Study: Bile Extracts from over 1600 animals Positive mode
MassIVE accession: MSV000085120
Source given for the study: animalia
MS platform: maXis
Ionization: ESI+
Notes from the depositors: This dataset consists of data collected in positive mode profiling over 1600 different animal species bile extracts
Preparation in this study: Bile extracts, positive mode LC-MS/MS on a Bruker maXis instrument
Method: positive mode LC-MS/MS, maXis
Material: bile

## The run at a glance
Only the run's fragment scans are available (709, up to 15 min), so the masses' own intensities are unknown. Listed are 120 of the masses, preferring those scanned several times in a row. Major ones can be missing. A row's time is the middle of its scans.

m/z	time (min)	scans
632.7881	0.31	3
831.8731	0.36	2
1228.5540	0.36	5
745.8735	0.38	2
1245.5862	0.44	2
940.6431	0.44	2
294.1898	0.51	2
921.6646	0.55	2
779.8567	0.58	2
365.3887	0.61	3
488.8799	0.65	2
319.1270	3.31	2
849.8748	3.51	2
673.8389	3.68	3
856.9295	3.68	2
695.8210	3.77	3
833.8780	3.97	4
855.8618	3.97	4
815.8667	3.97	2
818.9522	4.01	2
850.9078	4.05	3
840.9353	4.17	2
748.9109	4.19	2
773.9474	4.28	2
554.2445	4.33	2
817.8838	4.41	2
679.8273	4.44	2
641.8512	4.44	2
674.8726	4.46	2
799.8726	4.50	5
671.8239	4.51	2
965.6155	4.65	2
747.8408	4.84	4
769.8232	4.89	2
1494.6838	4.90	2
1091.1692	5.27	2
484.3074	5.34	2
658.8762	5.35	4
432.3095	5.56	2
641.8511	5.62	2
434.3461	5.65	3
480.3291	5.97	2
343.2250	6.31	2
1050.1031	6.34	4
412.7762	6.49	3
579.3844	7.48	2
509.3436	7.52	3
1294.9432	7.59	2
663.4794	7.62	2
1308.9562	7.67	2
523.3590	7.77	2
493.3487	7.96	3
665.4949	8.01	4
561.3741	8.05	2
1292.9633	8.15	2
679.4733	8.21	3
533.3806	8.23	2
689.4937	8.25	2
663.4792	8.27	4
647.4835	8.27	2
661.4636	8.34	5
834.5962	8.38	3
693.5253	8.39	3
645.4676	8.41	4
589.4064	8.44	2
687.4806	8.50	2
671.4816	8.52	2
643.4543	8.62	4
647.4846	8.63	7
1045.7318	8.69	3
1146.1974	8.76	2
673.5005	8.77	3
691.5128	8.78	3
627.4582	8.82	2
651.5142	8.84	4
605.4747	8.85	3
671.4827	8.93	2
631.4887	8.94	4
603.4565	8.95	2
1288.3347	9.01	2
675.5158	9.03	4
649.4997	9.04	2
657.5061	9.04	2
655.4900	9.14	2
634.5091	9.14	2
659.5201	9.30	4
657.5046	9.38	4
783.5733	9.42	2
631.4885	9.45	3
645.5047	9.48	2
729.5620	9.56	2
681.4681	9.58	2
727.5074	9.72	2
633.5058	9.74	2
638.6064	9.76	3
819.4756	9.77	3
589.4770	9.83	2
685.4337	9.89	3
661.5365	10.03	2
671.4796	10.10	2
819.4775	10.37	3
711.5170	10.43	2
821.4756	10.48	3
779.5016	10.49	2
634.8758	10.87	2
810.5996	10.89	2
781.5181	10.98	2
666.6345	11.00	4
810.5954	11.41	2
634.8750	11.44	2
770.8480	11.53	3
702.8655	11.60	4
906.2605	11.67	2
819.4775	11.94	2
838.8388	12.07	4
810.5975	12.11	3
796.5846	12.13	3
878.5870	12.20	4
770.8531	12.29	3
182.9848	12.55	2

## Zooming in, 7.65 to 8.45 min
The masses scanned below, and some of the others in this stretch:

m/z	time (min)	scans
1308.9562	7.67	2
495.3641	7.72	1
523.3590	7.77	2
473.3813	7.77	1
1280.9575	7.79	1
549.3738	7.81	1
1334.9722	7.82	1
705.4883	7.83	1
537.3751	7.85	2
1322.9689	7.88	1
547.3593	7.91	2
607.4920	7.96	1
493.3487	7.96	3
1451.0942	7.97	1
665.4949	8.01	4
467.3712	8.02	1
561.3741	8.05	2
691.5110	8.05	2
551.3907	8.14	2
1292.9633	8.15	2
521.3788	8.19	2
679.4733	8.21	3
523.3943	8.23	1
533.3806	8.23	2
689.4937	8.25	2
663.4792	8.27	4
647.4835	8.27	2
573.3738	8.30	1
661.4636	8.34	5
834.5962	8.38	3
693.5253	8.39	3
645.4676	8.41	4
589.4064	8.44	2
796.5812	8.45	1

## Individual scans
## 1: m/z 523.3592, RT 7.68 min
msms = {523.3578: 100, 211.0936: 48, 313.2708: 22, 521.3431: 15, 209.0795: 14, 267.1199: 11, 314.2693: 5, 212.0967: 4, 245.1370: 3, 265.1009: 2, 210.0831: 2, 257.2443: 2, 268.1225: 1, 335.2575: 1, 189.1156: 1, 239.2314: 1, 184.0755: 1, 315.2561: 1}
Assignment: Ion formula probably C28H52NaO7+.

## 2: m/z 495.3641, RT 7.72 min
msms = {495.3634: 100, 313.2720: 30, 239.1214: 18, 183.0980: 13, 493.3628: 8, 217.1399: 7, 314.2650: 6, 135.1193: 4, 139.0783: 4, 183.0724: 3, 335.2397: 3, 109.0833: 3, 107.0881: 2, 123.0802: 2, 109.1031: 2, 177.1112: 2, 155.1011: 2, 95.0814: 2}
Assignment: The ion is C27H52NaO6+. This ion alone may not settle the call.

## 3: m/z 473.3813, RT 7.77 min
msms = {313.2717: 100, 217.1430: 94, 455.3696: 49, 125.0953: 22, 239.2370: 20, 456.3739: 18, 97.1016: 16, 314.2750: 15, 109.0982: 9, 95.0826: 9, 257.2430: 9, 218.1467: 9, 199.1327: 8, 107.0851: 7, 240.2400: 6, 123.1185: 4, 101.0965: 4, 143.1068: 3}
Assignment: Mass differences fit H2O to 455.3696. Assigned product ions: 313.2717 C19H37O3+, 217.1430 C11H21O4+. Ion formula probably C27H53O6+.

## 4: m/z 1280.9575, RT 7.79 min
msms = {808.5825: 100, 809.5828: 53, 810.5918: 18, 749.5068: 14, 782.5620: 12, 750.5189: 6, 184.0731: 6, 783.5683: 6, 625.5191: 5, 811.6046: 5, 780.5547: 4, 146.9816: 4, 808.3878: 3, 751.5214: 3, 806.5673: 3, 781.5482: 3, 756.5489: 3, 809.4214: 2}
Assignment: A weak lead: PC O-26:2, C34H66NO7P, [2M+NH4]+. This ion alone may not settle the call.

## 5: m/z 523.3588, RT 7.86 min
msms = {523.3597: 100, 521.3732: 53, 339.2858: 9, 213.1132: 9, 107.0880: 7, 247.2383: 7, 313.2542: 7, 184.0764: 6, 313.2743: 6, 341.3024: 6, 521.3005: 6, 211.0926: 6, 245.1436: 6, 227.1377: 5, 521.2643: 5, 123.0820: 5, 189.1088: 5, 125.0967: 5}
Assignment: The ion is C28H52NaO7+. A better scan would help confirm this.

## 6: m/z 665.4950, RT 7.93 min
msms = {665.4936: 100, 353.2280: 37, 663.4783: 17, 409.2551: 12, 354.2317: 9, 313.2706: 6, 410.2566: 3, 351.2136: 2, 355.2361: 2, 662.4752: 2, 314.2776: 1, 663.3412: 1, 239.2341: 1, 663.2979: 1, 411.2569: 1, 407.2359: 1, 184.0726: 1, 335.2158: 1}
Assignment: Peaks explained: 409.2551 C21H38NaO6+, 313.2706 C19H37O3+. Ion formula probably C37H70NaO8+.

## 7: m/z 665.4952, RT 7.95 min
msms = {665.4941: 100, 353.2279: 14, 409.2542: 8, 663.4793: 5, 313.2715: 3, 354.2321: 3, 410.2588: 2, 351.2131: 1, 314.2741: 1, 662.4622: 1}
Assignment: Fragments: 409.2542 C21H38NaO6+, 313.2715 C19H37O3+. Ion formula probably C37H70NaO8+.

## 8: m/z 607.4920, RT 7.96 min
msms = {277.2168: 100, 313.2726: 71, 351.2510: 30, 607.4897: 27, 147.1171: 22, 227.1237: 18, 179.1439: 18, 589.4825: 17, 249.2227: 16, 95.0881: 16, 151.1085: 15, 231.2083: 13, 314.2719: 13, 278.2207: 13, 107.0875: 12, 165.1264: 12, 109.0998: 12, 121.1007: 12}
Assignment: Mass differences fit H2O to 589.4825. Assigned ions: 313.2726 C19H37O3+, 277.2168 C18H29O2+. Ion formula probably C37H67O6+.

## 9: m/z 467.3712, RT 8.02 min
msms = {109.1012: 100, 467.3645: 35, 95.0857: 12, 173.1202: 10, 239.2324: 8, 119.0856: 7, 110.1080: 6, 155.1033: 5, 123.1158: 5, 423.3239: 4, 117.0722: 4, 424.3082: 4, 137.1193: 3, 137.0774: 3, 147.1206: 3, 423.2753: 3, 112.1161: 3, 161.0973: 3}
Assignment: By mass alone: 119.0856 C9H11+, 95.0857 C7H11+.

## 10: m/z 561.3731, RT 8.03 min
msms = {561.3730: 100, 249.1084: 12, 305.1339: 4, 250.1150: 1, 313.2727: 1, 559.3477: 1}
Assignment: Assigned product ions: 313.2727 C19H37O3+, 249.1084 C12H18NaO4+. Ion formula probably C31H54NaO7+.

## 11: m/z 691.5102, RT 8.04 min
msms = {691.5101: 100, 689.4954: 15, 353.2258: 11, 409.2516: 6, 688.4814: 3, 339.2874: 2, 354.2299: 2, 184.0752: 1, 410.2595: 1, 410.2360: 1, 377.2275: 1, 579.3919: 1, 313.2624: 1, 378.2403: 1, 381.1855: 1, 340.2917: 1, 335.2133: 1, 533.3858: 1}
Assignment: Ion formula probably C39H72NaO8+. A better scan would help confirm this.

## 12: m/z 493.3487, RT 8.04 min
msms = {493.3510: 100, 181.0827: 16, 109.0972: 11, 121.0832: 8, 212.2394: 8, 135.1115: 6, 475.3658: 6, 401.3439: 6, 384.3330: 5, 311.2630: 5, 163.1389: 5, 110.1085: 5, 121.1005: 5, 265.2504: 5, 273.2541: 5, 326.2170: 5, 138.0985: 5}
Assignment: Ion formula probably C27H50NaO6+. A better scan would help confirm this.

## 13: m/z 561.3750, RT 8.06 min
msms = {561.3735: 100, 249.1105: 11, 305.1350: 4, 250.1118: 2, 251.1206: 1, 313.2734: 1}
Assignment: Ion formula probably C31H54NaO7+. A better scan would help confirm this.

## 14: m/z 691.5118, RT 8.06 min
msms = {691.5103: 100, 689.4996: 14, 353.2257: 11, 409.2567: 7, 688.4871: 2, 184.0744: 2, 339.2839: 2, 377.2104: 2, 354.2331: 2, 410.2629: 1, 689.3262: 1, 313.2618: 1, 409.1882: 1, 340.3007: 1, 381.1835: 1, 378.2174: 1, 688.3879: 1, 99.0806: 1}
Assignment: Fragment formulas: 381.1835 C18H30NaO7+, 339.2839 C19H40NaO3+. Ion formula probably C39H72NaO8+.

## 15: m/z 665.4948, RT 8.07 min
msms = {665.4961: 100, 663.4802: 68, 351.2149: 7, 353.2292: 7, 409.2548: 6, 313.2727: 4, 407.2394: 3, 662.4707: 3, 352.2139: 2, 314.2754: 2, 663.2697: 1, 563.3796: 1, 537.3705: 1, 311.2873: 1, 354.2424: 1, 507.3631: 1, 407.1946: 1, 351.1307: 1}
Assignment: Ion formula probably C37H70NaO8+. A better scan would help confirm this.

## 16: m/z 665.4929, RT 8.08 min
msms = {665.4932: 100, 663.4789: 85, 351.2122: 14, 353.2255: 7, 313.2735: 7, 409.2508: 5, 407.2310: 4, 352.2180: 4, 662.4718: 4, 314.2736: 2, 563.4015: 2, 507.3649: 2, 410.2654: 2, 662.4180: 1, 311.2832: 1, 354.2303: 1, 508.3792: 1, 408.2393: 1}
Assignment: Ion formula probably C37H70NaO8+. A better scan would help confirm this.

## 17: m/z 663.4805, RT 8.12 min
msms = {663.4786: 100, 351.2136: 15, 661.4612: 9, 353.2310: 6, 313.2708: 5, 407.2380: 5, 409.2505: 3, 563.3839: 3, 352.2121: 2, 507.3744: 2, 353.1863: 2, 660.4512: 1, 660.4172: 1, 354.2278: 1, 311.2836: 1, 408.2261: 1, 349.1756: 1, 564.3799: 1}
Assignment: Peaks explained: 409.2505 C21H38NaO6+, 407.2380 C21H36NaO6+, 313.2708 C19H37O3+. Ion C37H68NaO8+, likely [M+Na]+ of C37H68O8; structure open.

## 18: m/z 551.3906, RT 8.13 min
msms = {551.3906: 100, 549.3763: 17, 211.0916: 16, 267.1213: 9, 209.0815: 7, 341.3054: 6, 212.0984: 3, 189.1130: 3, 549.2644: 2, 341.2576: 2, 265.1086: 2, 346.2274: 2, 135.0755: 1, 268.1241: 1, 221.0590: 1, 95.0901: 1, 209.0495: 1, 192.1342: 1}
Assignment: Ion formula probably C30H56NaO7+. A better scan would help confirm this.

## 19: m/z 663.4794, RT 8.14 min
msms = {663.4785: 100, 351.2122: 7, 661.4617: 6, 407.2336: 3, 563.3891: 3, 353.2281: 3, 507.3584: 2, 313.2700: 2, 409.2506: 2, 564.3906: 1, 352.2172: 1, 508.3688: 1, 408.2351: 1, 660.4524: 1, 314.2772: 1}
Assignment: Fragments: 563.3891 C31H56NaO7+, 409.2506 C21H38NaO6+, 313.2700 C19H37O3+. Ion C37H68NaO8+, likely [M+Na]+ of C37H68O8; structure open.

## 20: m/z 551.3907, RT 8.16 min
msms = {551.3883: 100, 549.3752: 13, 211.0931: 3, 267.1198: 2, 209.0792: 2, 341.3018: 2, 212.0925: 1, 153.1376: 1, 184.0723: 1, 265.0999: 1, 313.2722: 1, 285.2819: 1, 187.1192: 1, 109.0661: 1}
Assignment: Fragments: 341.3018 C21H41O3+, 313.2722 C19H37O3+, 211.0931 C9H16NaO4+. Ion formula probably C30H56NaO7+.

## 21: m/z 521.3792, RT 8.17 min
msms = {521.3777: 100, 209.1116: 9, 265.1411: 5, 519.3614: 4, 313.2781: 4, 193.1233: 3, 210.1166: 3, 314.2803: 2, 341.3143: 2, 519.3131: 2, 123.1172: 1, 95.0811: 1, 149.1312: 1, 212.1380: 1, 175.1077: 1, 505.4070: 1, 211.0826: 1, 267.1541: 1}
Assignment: Mass differences fit C6H12O6 to 341.3143. By mass alone: 123.1172 C9H15+. Ranked ion formulas (unconfirmed): C26H53N2O8+ 0.14.

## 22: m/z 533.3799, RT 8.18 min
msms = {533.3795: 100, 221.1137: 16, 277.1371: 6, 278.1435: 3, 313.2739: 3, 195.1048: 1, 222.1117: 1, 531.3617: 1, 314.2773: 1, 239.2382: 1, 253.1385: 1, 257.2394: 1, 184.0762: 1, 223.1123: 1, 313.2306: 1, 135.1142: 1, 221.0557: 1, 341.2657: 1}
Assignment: Ion formula probably C30H54NaO6+. This ion alone may not settle the call.

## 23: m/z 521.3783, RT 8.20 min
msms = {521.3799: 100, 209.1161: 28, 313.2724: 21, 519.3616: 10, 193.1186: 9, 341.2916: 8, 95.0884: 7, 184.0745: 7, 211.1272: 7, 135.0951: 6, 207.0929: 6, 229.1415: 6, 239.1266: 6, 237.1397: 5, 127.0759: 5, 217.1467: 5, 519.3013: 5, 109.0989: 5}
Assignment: Ranked ion formulas (unconfirmed): C26H53N2O8+ 0.15.

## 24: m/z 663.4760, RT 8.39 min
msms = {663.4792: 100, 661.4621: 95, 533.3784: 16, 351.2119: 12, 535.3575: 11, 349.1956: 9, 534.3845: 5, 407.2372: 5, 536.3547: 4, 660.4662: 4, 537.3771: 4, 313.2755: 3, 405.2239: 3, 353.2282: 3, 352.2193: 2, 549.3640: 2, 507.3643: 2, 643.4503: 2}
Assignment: Fragments: 535.3575 C29H52NaO7+, 533.3784 C30H54NaO6+, 407.2372 C21H36NaO6+. Ion C37H68NaO8+, likely [M+Na]+ of C37H68O8; structure open.

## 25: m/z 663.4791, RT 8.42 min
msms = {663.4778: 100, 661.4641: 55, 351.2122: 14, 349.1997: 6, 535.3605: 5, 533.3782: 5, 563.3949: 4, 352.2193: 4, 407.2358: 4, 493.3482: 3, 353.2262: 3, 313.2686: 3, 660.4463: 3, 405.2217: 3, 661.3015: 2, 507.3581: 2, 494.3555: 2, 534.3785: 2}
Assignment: Fragments: 563.3949 C31H56NaO7+, 535.3605 C29H52NaO7+, 533.3782 C30H54NaO6+, 407.2358 C21H36NaO6+, 405.2217 C21H34NaO6+. Ion C37H68NaO8+, likely [M+Na]+ of C37H68O8; structure open.

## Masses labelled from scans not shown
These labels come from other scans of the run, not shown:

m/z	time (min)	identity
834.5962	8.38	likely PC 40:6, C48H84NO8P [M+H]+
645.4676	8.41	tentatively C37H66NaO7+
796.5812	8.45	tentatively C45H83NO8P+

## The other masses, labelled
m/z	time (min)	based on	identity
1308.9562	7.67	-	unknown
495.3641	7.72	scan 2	probably C27H52NaO6+
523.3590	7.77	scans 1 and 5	tentatively C28H52NaO7+
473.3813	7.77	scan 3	tentatively C27H53O6+
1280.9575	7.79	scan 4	tentatively PC O-26:2, C34H66NO7P [2M+NH4]+
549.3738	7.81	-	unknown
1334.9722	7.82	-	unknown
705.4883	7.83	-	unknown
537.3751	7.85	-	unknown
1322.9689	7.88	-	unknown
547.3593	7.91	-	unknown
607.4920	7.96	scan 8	tentatively C37H67O6+
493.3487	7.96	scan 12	tentatively C27H50NaO6+
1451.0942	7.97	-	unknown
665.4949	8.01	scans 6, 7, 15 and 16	tentatively C37H70NaO8+
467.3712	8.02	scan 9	unknown
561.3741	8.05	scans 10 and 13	tentatively C31H54NaO7+
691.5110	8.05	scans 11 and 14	tentatively C39H72NaO8+
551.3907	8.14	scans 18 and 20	tentatively C30H56NaO7+
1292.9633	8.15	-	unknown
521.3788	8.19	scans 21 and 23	unknown
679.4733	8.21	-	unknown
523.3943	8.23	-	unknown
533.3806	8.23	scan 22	tentatively C30H54NaO6+
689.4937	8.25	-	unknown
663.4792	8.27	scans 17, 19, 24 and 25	probably C37H68O8 [M+Na]+
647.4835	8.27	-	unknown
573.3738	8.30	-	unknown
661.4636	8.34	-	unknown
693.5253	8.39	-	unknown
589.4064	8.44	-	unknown